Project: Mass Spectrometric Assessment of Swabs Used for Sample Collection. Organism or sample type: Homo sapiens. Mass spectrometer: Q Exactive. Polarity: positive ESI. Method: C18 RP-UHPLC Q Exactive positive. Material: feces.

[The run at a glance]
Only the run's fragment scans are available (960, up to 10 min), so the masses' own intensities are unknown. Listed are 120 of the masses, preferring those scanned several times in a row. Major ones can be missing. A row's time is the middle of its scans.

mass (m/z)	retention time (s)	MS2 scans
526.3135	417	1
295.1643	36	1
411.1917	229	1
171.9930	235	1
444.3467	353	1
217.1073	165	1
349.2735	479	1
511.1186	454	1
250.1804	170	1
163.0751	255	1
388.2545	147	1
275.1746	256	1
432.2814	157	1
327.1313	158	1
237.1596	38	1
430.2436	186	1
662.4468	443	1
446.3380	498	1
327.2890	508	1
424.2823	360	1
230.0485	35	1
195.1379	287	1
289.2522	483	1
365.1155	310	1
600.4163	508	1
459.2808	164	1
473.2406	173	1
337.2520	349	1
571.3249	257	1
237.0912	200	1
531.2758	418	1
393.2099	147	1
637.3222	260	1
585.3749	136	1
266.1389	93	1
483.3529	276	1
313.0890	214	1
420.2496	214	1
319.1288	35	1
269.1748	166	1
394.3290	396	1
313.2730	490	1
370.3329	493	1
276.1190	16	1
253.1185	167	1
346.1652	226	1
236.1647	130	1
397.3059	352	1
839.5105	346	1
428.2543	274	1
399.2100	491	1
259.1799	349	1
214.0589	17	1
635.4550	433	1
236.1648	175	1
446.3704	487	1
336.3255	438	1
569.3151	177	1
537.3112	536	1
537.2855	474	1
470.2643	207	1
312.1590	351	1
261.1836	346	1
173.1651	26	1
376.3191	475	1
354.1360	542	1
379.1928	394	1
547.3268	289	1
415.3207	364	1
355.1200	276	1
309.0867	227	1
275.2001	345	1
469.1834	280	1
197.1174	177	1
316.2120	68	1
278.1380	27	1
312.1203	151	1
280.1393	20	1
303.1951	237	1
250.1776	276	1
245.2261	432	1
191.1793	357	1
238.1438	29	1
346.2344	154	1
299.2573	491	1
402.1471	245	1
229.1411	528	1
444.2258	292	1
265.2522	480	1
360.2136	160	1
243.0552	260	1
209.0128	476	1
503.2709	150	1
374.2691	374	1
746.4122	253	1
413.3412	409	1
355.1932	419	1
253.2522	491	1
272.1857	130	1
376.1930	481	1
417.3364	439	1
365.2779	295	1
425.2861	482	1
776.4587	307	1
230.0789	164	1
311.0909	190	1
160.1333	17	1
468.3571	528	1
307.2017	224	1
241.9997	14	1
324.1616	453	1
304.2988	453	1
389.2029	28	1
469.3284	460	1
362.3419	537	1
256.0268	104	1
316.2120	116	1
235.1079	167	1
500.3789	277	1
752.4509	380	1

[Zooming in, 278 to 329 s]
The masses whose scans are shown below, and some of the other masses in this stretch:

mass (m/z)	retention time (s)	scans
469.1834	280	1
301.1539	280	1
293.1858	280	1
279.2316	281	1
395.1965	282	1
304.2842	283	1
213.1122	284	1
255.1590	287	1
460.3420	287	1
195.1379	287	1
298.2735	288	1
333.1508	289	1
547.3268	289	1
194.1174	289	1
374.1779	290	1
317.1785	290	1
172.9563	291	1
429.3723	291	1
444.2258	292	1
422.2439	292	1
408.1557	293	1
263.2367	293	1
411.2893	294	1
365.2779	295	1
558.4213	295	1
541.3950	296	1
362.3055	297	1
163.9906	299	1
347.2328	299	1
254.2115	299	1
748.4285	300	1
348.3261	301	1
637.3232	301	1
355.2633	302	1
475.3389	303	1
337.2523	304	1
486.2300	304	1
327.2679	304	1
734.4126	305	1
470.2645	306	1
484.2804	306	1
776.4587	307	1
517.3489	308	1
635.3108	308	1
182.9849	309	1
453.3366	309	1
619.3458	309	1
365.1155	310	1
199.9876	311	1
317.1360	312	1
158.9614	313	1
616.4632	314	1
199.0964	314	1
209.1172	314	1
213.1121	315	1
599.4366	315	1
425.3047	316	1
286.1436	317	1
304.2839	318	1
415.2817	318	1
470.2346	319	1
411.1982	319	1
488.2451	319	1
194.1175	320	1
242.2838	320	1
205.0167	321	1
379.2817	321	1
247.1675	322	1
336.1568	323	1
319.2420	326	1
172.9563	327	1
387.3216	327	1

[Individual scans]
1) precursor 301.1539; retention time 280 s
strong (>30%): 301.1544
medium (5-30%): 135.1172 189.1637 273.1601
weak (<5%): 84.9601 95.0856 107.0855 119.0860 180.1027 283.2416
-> Tentative formulas, best first: C17H21N2O3+, score 0.78. The first would be C17H20N2O3 as [M+H]+. Assuming C17H21N2O3+: fragment formulas: 273.1601 C16H21N2O2+, 189.1637 C14H21+, 180.1027 C10H14NO2+, 135.1172 C10H15+, 119.0860 C9H11+, 107.0855 C8H11+, 95.0856 C7H11+. Losses from the precursor: CO to 273.1601.

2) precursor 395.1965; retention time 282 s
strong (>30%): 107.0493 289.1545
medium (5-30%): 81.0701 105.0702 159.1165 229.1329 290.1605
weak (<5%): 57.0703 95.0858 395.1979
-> C23H27N2O4+; most likely C23H26N2O4 as [M+H]+. No structure assigned. (p = 0.94).
Annotated peaks: 395.1979: C23H27N2O4+ precursor | 289.1545: C16H21N2O3+ | 229.1329: C14H17N2O+ | 159.1165: C12H15+ | 107.0493: C7H7O+ | 105.0702: C8H9+ | 95.0858: C7H11+ | 81.0701: C6H9+ | 57.0703: C4H9+

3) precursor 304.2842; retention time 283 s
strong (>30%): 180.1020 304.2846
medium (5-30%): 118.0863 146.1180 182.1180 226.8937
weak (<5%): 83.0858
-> The ion is C17H38NO3+. A better scan would help confirm this. Some main peaks are unassigned, so the spectrum may be mixed.

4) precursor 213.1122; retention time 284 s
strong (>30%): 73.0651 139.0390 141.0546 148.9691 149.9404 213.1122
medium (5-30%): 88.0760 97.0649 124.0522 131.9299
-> The ion is C11H17O4+. A better scan would help confirm this. (p = 0.91).
Annotated peaks: 213.1122: C11H17O4+ precursor | 141.0546: C7H9O3+ | 139.0390: C7H7O3+ | 124.0522: C7H8O2+• | 97.0649: C6H9O+ | 73.0651: C4H9O+

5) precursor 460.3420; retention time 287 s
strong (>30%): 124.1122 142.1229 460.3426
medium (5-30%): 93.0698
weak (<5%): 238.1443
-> The ion is C28H46NO4+. (p = 0.98).
Annotated peaks: 460.3426: C28H46NO4+ precursor | 238.1443: C13H20NO3+ | 142.1229: C8H16NO+ | 124.1122: C8H14N+ | 93.0698: C7H9+

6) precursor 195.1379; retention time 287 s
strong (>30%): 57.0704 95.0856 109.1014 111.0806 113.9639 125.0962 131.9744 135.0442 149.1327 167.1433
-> C12H19O2+; most likely C12H18O2 as [M+H]+. No structure assigned. (p = 0.72).
Annotated peaks: 167.1433: C11H19O+ | 149.1327: C11H17+ | 125.0962: C8H13O+ | 111.0806: C7H11O+ | 109.1014: C8H13+ | 95.0856: C7H11+ | 57.0704: C4H9+

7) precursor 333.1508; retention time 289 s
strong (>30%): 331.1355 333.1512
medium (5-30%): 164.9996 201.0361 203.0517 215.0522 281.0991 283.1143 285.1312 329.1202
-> Tentative formulas, best first: C19H25O3S+, score 0.22.

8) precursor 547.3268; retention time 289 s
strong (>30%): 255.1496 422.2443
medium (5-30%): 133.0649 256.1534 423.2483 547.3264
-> C32H43N4O4+; most likely C32H42N4O4 as [M+H]+. No structure assigned. (p = 0.79).
Annotated peaks: 547.3264: C32H43N4O4+ precursor | 422.2443: C25H32N3O3+ | 255.1496: C16H19N2O+ | 133.0649: C9H9O+

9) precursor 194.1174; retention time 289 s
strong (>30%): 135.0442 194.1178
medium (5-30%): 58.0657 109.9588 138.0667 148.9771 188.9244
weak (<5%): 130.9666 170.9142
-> Tentatively (4-carboxyphenyl)methyl-trimethylazanium, C[N+](C)(C)Cc1ccc(C(=O)O)cc1 (C11H16NO2, [M]+). A better scan would help confirm this. (p = 0.62).
Ranked candidates for C11H16NO2 [M]+: (4-carboxyphenyl)methyl-trimethylazanium, C[N+](C)(C)Cc1ccc(C(=O)O)cc1 (0.62) | (3-carboxyphenyl)methyl-trimethylazanium, C[N+](C)(C)Cc1cccc(C(=O)O)c1 (0.03) | other (0.35)
Annotated peaks: 194.1178: C11H16NO2+ precursor | 135.0442: C8H7O2+ | 58.0657: C3H8N+

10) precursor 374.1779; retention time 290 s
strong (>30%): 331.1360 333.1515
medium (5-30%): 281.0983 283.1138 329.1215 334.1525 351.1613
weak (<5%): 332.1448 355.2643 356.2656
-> Likely metal adduct ion. (p = 0.58)

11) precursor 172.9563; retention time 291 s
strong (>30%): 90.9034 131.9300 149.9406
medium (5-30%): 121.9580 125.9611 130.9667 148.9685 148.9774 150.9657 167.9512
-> Likely inorganic or metal-containing ion. (p = 0.80)

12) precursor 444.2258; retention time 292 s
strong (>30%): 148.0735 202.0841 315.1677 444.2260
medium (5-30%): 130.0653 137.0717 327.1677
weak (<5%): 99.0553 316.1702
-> Ion formula probably C25H31N3NaO3+. (p = 0.89).
Annotated peaks: 444.2260: C25H31N3NaO3+ precursor | 327.1677: C17H24N2NaO3+ | 315.1677: C16H24N2NaO3+ | 202.0841: C10H13NNaO2+ | 148.0735: C7H11NNaO+ | 137.0717: C7H9N2O+ | 130.0653: C9H8N+ | 99.0553: C4H7N2O+

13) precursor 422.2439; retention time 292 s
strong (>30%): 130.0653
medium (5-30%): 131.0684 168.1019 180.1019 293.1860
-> C25H32N3O3+; most likely C25H31N3O3 as [M+H]+. No structure assigned. (p = 0.90).
Annotated peaks: 293.1860: C16H25N2O3+ | 180.1019: C10H14NO2+ | 168.1019: C9H14NO2+ | 130.0653: C9H8N+

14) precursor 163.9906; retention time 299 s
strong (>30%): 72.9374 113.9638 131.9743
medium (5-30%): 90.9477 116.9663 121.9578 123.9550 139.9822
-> Likely inorganic or metal-containing ion. (p = 0.80)

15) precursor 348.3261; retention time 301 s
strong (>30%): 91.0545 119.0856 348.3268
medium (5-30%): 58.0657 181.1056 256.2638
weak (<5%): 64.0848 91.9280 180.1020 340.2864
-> C23H42NO+; most likely C23H42NO as [M]+. No structure assigned. (p = 0.90). Class: Benzene and substituted derivatives.
Ranked candidates for C23H42NO [M]+: C[N+](C)(CCCCCCCCCCCCCCO)Cc1ccccc1 (in silico) (0.18) | other (0.82)
Annotated peaks: 348.3268: C23H42NO+ precursor | 256.2638: C16H34NO+ | 119.0856: C9H11+ | 91.0545: C7H7+ | 58.0657: C3H8N+

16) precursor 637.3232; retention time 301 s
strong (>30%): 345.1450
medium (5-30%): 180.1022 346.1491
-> Ion formula probably C34H45N4O8+. (p = 0.64).
Annotated peaks: 345.1450: C18H21N2O5+ | 180.1022: C10H14NO2+

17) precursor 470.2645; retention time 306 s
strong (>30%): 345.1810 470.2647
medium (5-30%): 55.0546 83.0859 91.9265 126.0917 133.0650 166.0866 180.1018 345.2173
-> Small ions: 126.0917 C7H12NO+, 83.0859 C6H11+, 55.0546 C4H7+.

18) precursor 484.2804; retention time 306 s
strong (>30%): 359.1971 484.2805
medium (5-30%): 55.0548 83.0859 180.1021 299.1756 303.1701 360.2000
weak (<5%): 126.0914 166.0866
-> Tentative formulas, best first: C27H38N3O5+, score 0.39. Small ions: 83.0859 C6H11+, 55.0548 C4H7+.

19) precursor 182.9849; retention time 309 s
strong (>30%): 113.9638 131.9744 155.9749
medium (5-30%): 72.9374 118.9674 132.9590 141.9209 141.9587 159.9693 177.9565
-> Likely inorganic or metal-containing ion. (p = 0.80)

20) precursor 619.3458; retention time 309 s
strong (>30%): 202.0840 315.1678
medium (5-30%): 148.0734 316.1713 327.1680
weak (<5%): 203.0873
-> [M+Na]+ of C33H48N4O6, probably Stercobilinogen, CCC1C(=O)NC(Cc2[nH]c(Cc3[nH]c(CC4NC(=O)C(C)C4CC)c(C)c3CCC(=O)O)c(CCC(=O)O)c2C)C1C. (p = 0.77).
Ranked candidates for C33H48N4O6 [M+Na]+: Stercobilinogen, CCC1C(=O)NC(Cc2[nH]c(Cc3[nH]c(CC4NC(=O)C(C)C4CC)c(C)c3CCC(=O)O)c(CCC(=O)O)c2C)C1C (0.77) | other (0.23)
Annotated peaks: 202.0840: C10H13NNaO2+ | 148.0734: C7H11NNaO+

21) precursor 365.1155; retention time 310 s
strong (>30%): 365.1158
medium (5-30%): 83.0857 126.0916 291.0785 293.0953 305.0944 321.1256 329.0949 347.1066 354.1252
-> Losses from the precursor: H2O to 347.1066, 2 H2O to 329.0949, CO2 to 321.1256, C2H4O2 to 305.0944. Small ions: 83.0857 C6H11+.

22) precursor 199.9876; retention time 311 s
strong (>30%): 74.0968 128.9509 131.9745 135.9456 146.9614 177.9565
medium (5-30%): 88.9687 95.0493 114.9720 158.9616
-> Likely inorganic or metal-containing ion. (p = 0.80)

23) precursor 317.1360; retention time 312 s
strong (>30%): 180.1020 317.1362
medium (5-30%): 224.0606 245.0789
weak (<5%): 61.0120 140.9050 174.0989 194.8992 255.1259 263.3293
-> Ion formula probably C16H22NaO5+. A better scan would help confirm this.

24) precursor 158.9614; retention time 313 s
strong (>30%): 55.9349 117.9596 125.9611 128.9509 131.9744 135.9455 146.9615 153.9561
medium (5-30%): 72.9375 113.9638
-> Likely salt cluster ion. (p = 0.80)

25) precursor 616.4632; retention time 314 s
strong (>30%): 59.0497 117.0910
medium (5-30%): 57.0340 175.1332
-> [M+NH4]+ of C30H62O11, probably PPG (10), CC(O)COC(C)COC(C)COC(C)COC(C)COC(C)COC(C)COC(C)COC(C)COC(C)CO. (p = 0.81).
Ranked candidates for C30H62O11 [M+NH4]+: PPG (10), CC(O)COC(C)COC(C)COC(C)COC(C)COC(C)COC(C)COC(C)COC(C)COC(C)CO (0.81) | CC(O)COC(C)COC(C)COC(C)COC(C)COCC(C)OCC(C)OCC(C)OCC(C)OCC(C)O (0.06) | other (0.13)
Annotated peaks: 175.1332: C9H19O3+ | 117.0910: C6H13O2+ | 59.0497: C3H7O+ | 57.0340: C3H5O+

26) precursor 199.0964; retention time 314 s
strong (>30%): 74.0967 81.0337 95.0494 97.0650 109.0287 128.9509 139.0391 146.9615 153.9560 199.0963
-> Ion formula probably C10H15O4+.

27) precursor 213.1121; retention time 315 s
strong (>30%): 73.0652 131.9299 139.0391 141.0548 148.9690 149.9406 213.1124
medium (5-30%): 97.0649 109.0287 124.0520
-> C11H17O4+; most likely C11H16O4 as [M+H]+. No structure assigned. A better scan would help confirm this. (p = 0.79).
Annotated peaks: 213.1124: C11H17O4+ precursor | 141.0548: C7H9O3+ | 139.0391: C7H7O3+ | 124.0520: C7H8O2+• | 109.0287: C6H5O2+ | 97.0649: C6H9O+ | 73.0652: C4H9O+

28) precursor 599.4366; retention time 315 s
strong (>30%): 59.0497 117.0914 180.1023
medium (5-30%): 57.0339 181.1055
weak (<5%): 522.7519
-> Comes out with scan 25, and together they fit one molecule, C30H62O11, as [M+NH4]+ there and [M+H]+ here. Tentatively PPG (10), CC(O)COC(C)COC(C)COC(C)COC(C)COC(C)COC(C)COC(C)COC(C)COC(C)CO (C30H62O11, [M+H]+). A better scan would help confirm this. (p = 0.54).
Ranked candidates for C30H62O11 [M+H]+: PPG (10), CC(O)COC(C)COC(C)COC(C)COC(C)COC(C)COC(C)COC(C)COC(C)COC(C)CO (0.54) | other (0.46)
Annotated peaks: 117.0914: C6H13O2+ | 59.0497: C3H7O+ | 57.0339: C3H5O+

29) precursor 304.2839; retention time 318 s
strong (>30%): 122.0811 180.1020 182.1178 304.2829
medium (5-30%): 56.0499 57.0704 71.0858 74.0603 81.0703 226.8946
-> Ion formula probably C17H38NO3+. A better scan would help confirm this. (p = 0.87).
Annotated peaks: 304.2829: C17H38NO3+ precursor | 122.0811: C4H12NO3+ | 81.0703: C6H9+ | 74.0603: C3H8NO+ | 71.0858: C5H11+ | 57.0704: C4H9+ | 56.0499: C3H6N+

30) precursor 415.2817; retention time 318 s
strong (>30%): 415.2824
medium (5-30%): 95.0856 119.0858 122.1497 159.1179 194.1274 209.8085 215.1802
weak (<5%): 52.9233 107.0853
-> C24H40NaO4+; most likely C24H40O4 as [M+Na]+. No structure assigned. (p = 0.70).
Ranked candidates for C24H40O4 [M+Na]+: Deoxycholic acid, CC(CCC(=O)O)C1CCC2C3CCC4CC(O)CCC4(C)C3CC(O)C12C (0.30) | ChenoDeoxyCholic acid, CC(CCC(=O)O)C1CCC2C3C(O)CC4CC(O)CCC4(C)C3CCC12C (0.04) | Hyodeoxycholic acid, CC(CCC(=O)O)C1CCC2C3CC(O)C4CC(O)CCC4(C)C3CCC12C (0.04) | other (0.62)
Annotated peaks: 415.2824: C24H40NaO4+ precursor | 215.1802: C16H23+ | 159.1179: C12H15+ | 119.0858: C9H11+ | 107.0853: C8H11+ | 95.0856: C7H11+

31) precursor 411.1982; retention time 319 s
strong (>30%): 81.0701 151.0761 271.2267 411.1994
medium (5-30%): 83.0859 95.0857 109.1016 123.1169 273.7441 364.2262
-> Tentative formulas, best first: C17H35N2O5S2+, score 0.15. Small ions: 123.1169 C9H15+, 109.1016 C8H13+, 95.0857 C7H11+, 83.0859 C6H11+, 81.0701 C6H9+.

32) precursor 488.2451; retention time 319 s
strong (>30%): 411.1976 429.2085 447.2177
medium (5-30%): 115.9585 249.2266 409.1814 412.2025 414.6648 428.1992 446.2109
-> Tentative formulas, best first: C30H34NO5+, score 0.11.

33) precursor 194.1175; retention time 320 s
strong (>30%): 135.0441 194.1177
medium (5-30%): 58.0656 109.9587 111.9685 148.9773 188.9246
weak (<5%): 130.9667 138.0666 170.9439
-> The ion is C11H16NO2+. A better scan would help confirm this. (p = 0.98).
Annotated peaks: 194.1177: C11H16NO2+ precursor | 135.0441: C8H7O2+ | 58.0656: C3H8N+

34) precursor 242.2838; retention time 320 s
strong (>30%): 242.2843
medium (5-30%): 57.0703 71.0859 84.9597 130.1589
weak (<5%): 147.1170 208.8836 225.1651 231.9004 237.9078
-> The ion is C16H36N+. A better scan would help confirm this. (p = 0.98).
Annotated peaks: 242.2843: C16H36N+ precursor | 130.1589: C8H20N+ | 71.0859: C5H11+ | 57.0703: C4H9+

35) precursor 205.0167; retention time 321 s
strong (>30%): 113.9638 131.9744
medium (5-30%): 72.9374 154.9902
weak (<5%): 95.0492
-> Likely inorganic or metal-containing ion. (p = 0.80)

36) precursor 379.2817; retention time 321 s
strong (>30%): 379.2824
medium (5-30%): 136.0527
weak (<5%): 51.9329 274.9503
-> Ion formula probably C21H40NaO4+.

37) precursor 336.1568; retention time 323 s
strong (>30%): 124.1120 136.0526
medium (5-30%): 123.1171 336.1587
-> Ion formula probably C15H27ClNO5+. (p = 0.50).
Ranked candidates for C15H26ClNO5 [M+H]+: CC1(C)CC(OC(=O)CCC(=O)O)CC(C)(C)N1OCCCl (in silico) (0.15) | other (0.85)
Annotated peaks: 336.1587: C15H27ClNO5+ precursor | 136.0526: C5H11ClNO+ | 124.1120: C8H14N+ | 123.1171: C9H15+

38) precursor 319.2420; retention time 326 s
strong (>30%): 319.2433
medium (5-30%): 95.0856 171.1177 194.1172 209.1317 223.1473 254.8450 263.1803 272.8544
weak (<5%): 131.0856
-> Ion formula probably C24H31+. A better scan would help confirm this.

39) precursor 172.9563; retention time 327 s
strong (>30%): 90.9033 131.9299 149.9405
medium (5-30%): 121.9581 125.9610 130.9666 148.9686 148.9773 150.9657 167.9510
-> Likely inorganic or metal-containing ion. (p = 0.80)

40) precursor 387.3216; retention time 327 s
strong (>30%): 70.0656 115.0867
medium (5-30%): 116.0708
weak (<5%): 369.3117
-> [M+H]+ of C21H42N2O4; a weak lead is 3-hydroxyhexadecanoyl ornithine, CCCCCCCCCCCCCC(O)CC(=O)NC(CCCN)C(=O)O or something close to it. (p = 0.56). Class: Carboxylic acids and derivatives.
Annotated peaks: 369.3117: C21H41N2O3+ | 116.0708: C5H10NO2+ | 115.0867: C5H11N2O+ | 70.0656: C4H8N+

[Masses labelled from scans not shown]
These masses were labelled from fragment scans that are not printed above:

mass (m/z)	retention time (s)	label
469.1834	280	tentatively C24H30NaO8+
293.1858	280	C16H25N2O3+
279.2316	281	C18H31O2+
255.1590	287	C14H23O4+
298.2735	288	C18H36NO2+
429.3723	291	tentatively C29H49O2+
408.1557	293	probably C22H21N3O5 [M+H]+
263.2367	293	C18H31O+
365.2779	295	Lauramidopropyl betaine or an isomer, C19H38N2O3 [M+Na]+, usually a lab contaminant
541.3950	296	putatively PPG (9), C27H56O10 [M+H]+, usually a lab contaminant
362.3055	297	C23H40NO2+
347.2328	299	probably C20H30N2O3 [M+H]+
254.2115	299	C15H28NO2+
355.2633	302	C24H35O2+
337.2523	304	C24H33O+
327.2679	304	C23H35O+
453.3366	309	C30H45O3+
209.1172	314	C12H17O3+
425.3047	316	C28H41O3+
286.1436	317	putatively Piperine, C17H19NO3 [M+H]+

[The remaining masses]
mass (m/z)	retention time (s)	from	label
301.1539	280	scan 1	unlabelled
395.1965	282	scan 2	probably C23H26N2O4 [M+H]+
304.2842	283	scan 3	probably C17H38NO3+ (the spectrum may be mixed)
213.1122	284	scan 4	probably C11H17O4+
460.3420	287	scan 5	C28H46NO4+
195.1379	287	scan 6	probably C12H18O2 [M+H]+
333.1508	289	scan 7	unlabelled
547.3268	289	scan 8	probably C32H42N4O4 [M+H]+
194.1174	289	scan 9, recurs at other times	tentatively (4-carboxyphenyl)methyl-trimethylazanium, C11H16NO2 [M]+, usually a lab contaminant (perhaps background, or a peak's tail)
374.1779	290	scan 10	probably a metal adduct ion
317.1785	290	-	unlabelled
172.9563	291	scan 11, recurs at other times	probably an inorganic or metal-containing ion (perhaps background, or a peak's tail)
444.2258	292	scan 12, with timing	probably [M+Na]+ of the molecule that gives 422.2439 (C25H31N3O3)
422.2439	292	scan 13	probably C25H31N3O3 [M+H]+
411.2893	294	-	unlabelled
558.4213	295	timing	probably [M+NH4]+ of the molecule that gives 541.3950 (putatively PPG (9)), usually a lab contaminant
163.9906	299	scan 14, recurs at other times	probably an inorganic or metal-containing ion (perhaps background, or a peak's tail)
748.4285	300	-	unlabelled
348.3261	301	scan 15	probably C23H42NO [M]+
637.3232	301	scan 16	tentatively C34H45N4O8+
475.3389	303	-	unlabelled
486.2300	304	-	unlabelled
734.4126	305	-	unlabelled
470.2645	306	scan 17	unlabelled
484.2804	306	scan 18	unlabelled
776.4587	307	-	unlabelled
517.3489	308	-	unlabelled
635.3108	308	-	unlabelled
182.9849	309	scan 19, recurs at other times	probably an inorganic or metal-containing ion (perhaps background, or a peak's tail)
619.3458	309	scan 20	likely Stercobilinogen, C33H48N4O6 [M+Na]+
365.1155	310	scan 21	unlabelled
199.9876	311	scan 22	probably an inorganic or metal-containing ion
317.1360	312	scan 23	tentatively C16H22NaO5+
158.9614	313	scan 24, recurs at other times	probably a salt cluster ion (perhaps background, or a peak's tail)
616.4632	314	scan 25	likely PPG (10), C30H62O11 [M+NH4]+, usually a lab contaminant
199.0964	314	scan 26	tentatively C10H15O4+
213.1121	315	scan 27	probably C11H16O4 [M+H]+
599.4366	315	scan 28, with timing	probably [M+H]+ of the molecule that gives 616.4632 (likely PPG (10)), usually a lab contaminant
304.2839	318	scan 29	tentatively C17H38NO3+
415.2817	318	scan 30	probably C24H40O4 [M+Na]+
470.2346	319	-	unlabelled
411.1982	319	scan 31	unlabelled
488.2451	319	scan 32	unlabelled
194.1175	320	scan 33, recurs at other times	probably C11H16NO2+ (perhaps background, or a peak's tail)
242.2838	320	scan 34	probably C16H36N+
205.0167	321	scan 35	probably an inorganic or metal-containing ion
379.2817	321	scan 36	tentatively C21H40NaO4+
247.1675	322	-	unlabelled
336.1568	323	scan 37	tentatively C15H27ClNO5+
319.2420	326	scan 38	tentatively C24H31+
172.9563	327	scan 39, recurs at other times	probably an inorganic or metal-containing ion (perhaps background, or a peak's tail)
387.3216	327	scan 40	tentatively 3-hydroxyhexadecanoyl ornithine or an isomer, C21H42N2O4 [M+H]+

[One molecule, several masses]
- At 292 s, 2 masses probably come from one molecule, C25H31N3O3: 422.2439 [M+H]+ and 444.2258 [M+Na]+.
- At 296 s, 2 masses probably come from one molecule, putatively PPG (9) (C27H56O10), usually a lab contaminant: 541.3950 [M+H]+ and 558.4213 [M+NH4]+.
- At 314 s, 2 masses probably come from one molecule, likely PPG (10) (C30H62O11), usually a lab contaminant: 616.4632 [M+NH4]+ and 599.4366 [M+H]+.